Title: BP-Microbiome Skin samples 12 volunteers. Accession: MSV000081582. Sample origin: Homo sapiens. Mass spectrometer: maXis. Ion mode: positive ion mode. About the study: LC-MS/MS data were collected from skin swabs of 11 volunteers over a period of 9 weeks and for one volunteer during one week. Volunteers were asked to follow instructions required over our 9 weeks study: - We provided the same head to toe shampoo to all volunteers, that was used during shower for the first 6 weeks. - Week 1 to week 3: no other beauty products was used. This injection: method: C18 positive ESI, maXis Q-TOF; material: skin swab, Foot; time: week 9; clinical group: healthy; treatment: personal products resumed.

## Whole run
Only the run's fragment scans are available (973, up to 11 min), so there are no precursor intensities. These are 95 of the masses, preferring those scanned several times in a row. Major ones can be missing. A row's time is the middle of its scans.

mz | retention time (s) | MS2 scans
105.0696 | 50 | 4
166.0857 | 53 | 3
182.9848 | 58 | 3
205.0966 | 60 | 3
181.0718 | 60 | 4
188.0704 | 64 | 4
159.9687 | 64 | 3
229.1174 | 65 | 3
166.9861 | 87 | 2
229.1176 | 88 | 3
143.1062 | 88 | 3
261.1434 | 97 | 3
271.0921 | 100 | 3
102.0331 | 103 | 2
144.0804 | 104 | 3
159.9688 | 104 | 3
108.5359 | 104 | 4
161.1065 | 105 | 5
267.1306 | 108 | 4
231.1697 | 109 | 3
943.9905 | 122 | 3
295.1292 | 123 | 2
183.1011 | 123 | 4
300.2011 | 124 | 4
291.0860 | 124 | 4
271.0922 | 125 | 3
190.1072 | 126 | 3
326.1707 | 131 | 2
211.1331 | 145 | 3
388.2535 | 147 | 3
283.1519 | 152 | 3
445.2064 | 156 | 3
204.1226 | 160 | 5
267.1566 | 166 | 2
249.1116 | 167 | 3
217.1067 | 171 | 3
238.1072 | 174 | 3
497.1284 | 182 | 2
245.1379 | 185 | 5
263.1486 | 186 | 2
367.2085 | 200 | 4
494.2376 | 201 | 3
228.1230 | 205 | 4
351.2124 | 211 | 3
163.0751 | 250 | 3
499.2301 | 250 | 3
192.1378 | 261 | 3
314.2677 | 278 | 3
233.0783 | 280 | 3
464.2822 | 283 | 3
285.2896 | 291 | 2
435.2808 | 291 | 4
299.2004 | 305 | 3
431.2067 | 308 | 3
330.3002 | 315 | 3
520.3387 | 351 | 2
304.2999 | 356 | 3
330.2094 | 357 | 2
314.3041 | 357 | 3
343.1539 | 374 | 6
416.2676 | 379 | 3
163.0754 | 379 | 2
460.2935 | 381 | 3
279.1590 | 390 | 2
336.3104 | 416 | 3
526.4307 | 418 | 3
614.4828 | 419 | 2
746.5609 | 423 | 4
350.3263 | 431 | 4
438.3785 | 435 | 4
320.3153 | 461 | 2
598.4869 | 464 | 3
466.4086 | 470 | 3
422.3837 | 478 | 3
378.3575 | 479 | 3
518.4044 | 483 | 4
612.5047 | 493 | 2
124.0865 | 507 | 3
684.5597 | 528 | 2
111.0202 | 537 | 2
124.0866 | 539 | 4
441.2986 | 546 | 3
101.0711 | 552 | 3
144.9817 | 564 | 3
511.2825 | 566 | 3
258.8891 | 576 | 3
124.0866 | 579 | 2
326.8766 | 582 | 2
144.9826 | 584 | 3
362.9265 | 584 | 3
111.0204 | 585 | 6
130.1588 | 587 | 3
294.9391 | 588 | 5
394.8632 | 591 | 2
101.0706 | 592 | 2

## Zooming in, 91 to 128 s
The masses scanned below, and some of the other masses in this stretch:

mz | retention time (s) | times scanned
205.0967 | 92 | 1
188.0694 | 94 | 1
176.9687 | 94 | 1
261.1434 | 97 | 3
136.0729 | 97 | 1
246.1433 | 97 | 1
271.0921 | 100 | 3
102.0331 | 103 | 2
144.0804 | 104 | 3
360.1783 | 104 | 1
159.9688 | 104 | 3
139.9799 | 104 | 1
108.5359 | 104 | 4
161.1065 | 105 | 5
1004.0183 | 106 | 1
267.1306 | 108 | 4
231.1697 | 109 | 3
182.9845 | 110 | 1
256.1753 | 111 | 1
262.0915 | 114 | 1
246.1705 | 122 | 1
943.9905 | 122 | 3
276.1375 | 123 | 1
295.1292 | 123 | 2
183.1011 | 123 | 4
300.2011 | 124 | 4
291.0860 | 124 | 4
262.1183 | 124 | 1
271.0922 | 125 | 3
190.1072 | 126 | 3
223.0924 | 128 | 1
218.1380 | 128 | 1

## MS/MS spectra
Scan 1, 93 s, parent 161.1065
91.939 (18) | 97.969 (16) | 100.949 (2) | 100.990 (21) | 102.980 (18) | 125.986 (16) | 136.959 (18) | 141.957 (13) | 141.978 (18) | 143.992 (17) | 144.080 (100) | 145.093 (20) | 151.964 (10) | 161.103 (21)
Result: Best ion formula, uncertain: C10H13N2+. This scan alone may not settle the call.

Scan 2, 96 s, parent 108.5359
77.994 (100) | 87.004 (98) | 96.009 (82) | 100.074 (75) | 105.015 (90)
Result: Reads as inorganic or metal-containing ion. This scan alone may not settle the call. (p = 0.56)

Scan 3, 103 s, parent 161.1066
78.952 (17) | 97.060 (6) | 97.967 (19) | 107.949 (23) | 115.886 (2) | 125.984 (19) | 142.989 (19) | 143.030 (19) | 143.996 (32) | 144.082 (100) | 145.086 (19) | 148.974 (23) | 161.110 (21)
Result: Best ion formula, uncertain: C10H13N2+. This scan alone may not settle the call. Much of the strong signal is not assigned to this ion.

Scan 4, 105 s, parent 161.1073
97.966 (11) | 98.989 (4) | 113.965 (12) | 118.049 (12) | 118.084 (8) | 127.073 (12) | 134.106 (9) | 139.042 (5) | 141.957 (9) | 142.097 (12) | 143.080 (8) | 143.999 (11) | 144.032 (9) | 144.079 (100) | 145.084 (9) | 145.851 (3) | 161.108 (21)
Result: Best ion formula, uncertain: C10H13N2+. (p = 0.71). Likely class: Indoles and derivatives.
Peaks:
  161.108: precursor
  144.079: C10H10N+ (loss of NH3)
Possible structures for C10H12N2 [M+H]+ (probability):
  Tryptamine, NCCc1c[nH]c2ccccc12, p=0.17
  Anatabine, C1=CCC(c2cccnc2)NC1, p=0.04
  something else, p=0.79

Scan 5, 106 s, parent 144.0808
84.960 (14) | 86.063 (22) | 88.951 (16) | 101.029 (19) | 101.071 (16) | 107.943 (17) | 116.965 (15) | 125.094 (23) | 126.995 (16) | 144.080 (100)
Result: Best ion formula, uncertain: C10H10N+. Another ion of the same compound would help confirm this. Much of the strong signal is not assigned to this ion.

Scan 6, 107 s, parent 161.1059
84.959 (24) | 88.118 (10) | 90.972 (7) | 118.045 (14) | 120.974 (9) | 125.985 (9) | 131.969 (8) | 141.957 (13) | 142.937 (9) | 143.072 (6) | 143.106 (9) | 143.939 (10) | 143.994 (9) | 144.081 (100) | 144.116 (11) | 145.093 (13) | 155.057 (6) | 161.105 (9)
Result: Best ion formula, uncertain: C10H13N2+. (p = 0.70). Likely class: Indoles and derivatives. This scan alone may not settle the call.
Peaks:
  144.081: C10H10N+ (loss of NH3)
Possible structures for C10H12N2 [M+H]+ (probability):
  Tryptamine, NCCc1c[nH]c2ccccc12, p=0.11
  something else, p=0.89

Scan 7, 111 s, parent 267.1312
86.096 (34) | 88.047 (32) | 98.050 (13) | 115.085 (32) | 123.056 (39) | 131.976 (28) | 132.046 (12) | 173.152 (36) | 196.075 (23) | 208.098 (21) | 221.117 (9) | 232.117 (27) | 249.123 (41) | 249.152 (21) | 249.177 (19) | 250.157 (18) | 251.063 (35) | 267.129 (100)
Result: Low-mass fragments fit 115.085 C5H11N2O+, 86.096 C5H12N+. Possible markers: 86.096 (leucine or isoleucine immonium).

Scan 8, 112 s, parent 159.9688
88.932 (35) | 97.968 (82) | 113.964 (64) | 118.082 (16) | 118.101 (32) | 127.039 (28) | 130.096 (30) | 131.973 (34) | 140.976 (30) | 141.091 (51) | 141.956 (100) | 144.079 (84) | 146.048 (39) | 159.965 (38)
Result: Best ion formula, uncertain: C4H2NO4S+. This scan alone may not settle the call.

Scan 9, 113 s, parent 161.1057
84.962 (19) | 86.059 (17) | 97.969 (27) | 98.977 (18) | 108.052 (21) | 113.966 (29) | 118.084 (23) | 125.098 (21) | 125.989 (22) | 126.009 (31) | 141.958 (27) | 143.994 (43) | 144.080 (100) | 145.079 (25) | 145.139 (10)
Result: Best ion formula, uncertain: C10H13N2+. This scan alone may not settle the call. Much of the strong signal is not assigned to this ion.

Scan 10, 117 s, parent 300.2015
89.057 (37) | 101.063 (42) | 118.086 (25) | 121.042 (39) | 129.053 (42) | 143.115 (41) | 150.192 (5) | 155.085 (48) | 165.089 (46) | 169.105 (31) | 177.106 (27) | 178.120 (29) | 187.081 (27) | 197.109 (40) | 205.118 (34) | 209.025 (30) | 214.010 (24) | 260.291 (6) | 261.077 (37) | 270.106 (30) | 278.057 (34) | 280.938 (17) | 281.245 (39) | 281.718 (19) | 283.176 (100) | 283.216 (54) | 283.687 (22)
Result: Mass differences fit NH3 to 283.176. Low-mass fragments fit 118.086 C5H12NO2+.

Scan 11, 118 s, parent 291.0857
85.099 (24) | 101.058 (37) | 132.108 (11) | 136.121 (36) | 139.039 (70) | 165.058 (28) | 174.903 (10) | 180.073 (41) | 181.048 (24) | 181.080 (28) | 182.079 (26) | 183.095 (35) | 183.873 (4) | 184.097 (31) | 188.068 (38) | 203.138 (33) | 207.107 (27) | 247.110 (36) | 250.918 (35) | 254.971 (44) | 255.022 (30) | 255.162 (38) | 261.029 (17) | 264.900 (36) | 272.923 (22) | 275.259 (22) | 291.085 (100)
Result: Composition C15H15O6+; not identified further. This scan alone may not settle the call. Much of the strong signal is not assigned to this ion.

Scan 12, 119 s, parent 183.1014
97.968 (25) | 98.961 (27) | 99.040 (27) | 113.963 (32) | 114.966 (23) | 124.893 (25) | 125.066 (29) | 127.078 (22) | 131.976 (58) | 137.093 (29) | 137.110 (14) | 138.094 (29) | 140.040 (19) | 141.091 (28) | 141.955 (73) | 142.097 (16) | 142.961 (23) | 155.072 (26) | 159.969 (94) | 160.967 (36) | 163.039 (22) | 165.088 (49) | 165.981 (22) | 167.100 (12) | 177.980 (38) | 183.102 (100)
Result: Best ion formula, uncertain: C10H15O3+. Much of the strong signal is not assigned to this ion.

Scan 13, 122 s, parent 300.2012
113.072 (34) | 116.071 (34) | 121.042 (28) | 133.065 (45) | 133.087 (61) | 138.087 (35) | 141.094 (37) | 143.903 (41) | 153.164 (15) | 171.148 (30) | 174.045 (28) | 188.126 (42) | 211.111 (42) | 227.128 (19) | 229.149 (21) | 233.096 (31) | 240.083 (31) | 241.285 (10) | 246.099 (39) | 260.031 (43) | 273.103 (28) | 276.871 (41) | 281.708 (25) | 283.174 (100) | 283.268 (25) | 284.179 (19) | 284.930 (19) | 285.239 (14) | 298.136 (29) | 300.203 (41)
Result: Composition C12H30NO7+; not identified further. This scan alone may not settle the call. Much of the strong signal is not assigned to this ion.

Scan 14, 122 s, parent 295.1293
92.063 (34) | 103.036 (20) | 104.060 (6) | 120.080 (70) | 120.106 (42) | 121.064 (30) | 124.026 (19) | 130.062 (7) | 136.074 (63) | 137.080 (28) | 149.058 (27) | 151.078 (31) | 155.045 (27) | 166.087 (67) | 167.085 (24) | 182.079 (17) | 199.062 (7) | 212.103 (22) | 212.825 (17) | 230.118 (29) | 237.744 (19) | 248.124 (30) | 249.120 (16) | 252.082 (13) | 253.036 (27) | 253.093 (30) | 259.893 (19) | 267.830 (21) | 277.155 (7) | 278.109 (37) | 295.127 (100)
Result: Likely formula C14H18N2O5 ([M+H]+, ion C14H19N2O5+). (p = 0.85). Likely class: Carboxylic acids and derivatives.
Peaks:
  295.127: precursor
  167.085: C13H11+
  166.087: C9H12NO2+
  155.045: C6H7N2O3+
  136.074: C8H10NO+
  121.064: C8H9O+
  120.080: C8H10N+
Possible structures for C14H18N2O5 [M+H]+ (probability):
  Glutamylphenylalanine, NC(CCC(=O)NC(Cc1ccccc1)C(=O)O)C(=O)O, p=0.24
  Gaburedin A, O=C(O)CCCNC(=O)NC(Cc1ccccc1)C(=O)O, p=0.06
  something else, p=0.70

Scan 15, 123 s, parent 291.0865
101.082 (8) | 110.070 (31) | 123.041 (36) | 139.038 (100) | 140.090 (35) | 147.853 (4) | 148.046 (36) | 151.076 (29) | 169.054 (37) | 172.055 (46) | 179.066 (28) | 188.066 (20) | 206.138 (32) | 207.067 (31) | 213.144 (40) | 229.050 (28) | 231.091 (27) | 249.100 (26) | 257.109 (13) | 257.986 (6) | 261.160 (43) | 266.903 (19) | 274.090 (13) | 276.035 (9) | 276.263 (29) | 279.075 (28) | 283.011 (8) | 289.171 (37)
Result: Best ion formula, uncertain: C15H15O6+. Much of the strong signal is not assigned to this ion.

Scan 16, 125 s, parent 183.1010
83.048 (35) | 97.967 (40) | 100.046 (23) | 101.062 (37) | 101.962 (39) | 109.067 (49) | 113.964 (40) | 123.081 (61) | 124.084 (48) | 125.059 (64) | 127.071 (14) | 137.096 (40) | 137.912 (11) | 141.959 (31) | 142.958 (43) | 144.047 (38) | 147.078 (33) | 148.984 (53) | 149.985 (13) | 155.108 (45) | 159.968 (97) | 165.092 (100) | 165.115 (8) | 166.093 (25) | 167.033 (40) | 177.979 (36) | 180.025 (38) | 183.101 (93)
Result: Composition C10H15O3+; not identified further. Much of the strong signal is not assigned to this ion.

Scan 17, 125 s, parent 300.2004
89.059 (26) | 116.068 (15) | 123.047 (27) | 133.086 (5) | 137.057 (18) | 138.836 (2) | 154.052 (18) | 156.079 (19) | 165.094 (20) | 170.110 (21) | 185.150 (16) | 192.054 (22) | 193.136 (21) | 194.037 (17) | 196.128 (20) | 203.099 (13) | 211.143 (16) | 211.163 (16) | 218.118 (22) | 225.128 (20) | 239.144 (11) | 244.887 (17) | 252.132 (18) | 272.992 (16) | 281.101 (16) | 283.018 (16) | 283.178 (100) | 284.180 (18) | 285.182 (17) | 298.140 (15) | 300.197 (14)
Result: Composition C12H30NO7+; not identified further. This scan alone may not settle the call. Much of the strong signal is not assigned to this ion.

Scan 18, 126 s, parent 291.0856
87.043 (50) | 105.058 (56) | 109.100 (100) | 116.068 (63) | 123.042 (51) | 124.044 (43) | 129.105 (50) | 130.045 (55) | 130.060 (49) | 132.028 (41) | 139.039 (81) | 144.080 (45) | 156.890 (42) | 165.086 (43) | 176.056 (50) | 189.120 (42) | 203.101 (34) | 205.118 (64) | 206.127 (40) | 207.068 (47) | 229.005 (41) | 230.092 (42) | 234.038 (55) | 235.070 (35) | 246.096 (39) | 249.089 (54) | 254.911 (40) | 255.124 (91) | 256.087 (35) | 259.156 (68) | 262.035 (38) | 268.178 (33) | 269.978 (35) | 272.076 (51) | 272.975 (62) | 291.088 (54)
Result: Composition C15H15O6+; not identified further. This scan alone may not settle the call. Much of the strong signal is not assigned to this ion.

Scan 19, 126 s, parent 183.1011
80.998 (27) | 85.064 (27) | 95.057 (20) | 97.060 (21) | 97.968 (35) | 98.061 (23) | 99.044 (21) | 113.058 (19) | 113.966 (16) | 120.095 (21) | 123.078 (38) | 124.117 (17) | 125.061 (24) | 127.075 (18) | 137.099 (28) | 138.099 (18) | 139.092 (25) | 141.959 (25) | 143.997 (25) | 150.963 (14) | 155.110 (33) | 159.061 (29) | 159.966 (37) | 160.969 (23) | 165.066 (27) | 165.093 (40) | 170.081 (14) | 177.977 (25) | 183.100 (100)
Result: Best ion formula, uncertain: C10H15O3+. Much of the strong signal is not assigned to this ion.

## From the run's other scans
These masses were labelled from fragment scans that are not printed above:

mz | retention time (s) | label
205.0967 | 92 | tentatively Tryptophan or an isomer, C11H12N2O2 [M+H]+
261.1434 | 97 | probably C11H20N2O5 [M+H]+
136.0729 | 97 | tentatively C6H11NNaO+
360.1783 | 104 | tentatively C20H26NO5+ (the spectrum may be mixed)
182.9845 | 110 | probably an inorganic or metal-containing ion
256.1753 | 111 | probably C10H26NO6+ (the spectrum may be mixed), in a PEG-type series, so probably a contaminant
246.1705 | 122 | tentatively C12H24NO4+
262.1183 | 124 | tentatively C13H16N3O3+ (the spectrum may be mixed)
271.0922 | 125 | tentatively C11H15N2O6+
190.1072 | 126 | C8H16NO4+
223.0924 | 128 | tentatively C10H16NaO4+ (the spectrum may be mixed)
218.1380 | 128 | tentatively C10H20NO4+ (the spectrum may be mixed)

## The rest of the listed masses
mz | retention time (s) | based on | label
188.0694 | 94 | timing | probably [M+H-NH3]+ of the molecule that gives 205.0967 (tentatively Tryptophan or an isomer)
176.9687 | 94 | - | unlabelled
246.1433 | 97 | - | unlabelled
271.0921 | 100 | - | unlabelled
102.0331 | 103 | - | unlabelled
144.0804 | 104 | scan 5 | tentatively C10H10N+ (the spectrum may be mixed)
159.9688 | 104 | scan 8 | tentatively C4H2NO4S+
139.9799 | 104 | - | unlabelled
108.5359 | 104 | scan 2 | probably an inorganic or metal-containing ion
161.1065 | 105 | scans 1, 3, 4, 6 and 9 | tentatively C10H13N2+
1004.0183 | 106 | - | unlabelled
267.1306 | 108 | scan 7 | unlabelled
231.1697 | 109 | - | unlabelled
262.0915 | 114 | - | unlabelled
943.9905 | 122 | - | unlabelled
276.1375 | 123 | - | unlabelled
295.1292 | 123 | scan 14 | probably C14H18N2O5 [M+H]+
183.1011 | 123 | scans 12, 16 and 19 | tentatively C10H15O3+ (the spectrum may be mixed)
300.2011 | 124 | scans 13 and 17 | probably C12H30NO7+ (the spectrum may be mixed), in a PEG-type series, so probably a contaminant
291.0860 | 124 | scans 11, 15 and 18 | probably C15H15O6+ (the spectrum may be mixed)

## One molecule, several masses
- At 92 s, 2 masses probably come from one molecule, tentatively Tryptophan or an isomer (C11H12N2O2): 205.0967 [M+H]+ and 188.0694 [M+H-NH3]+.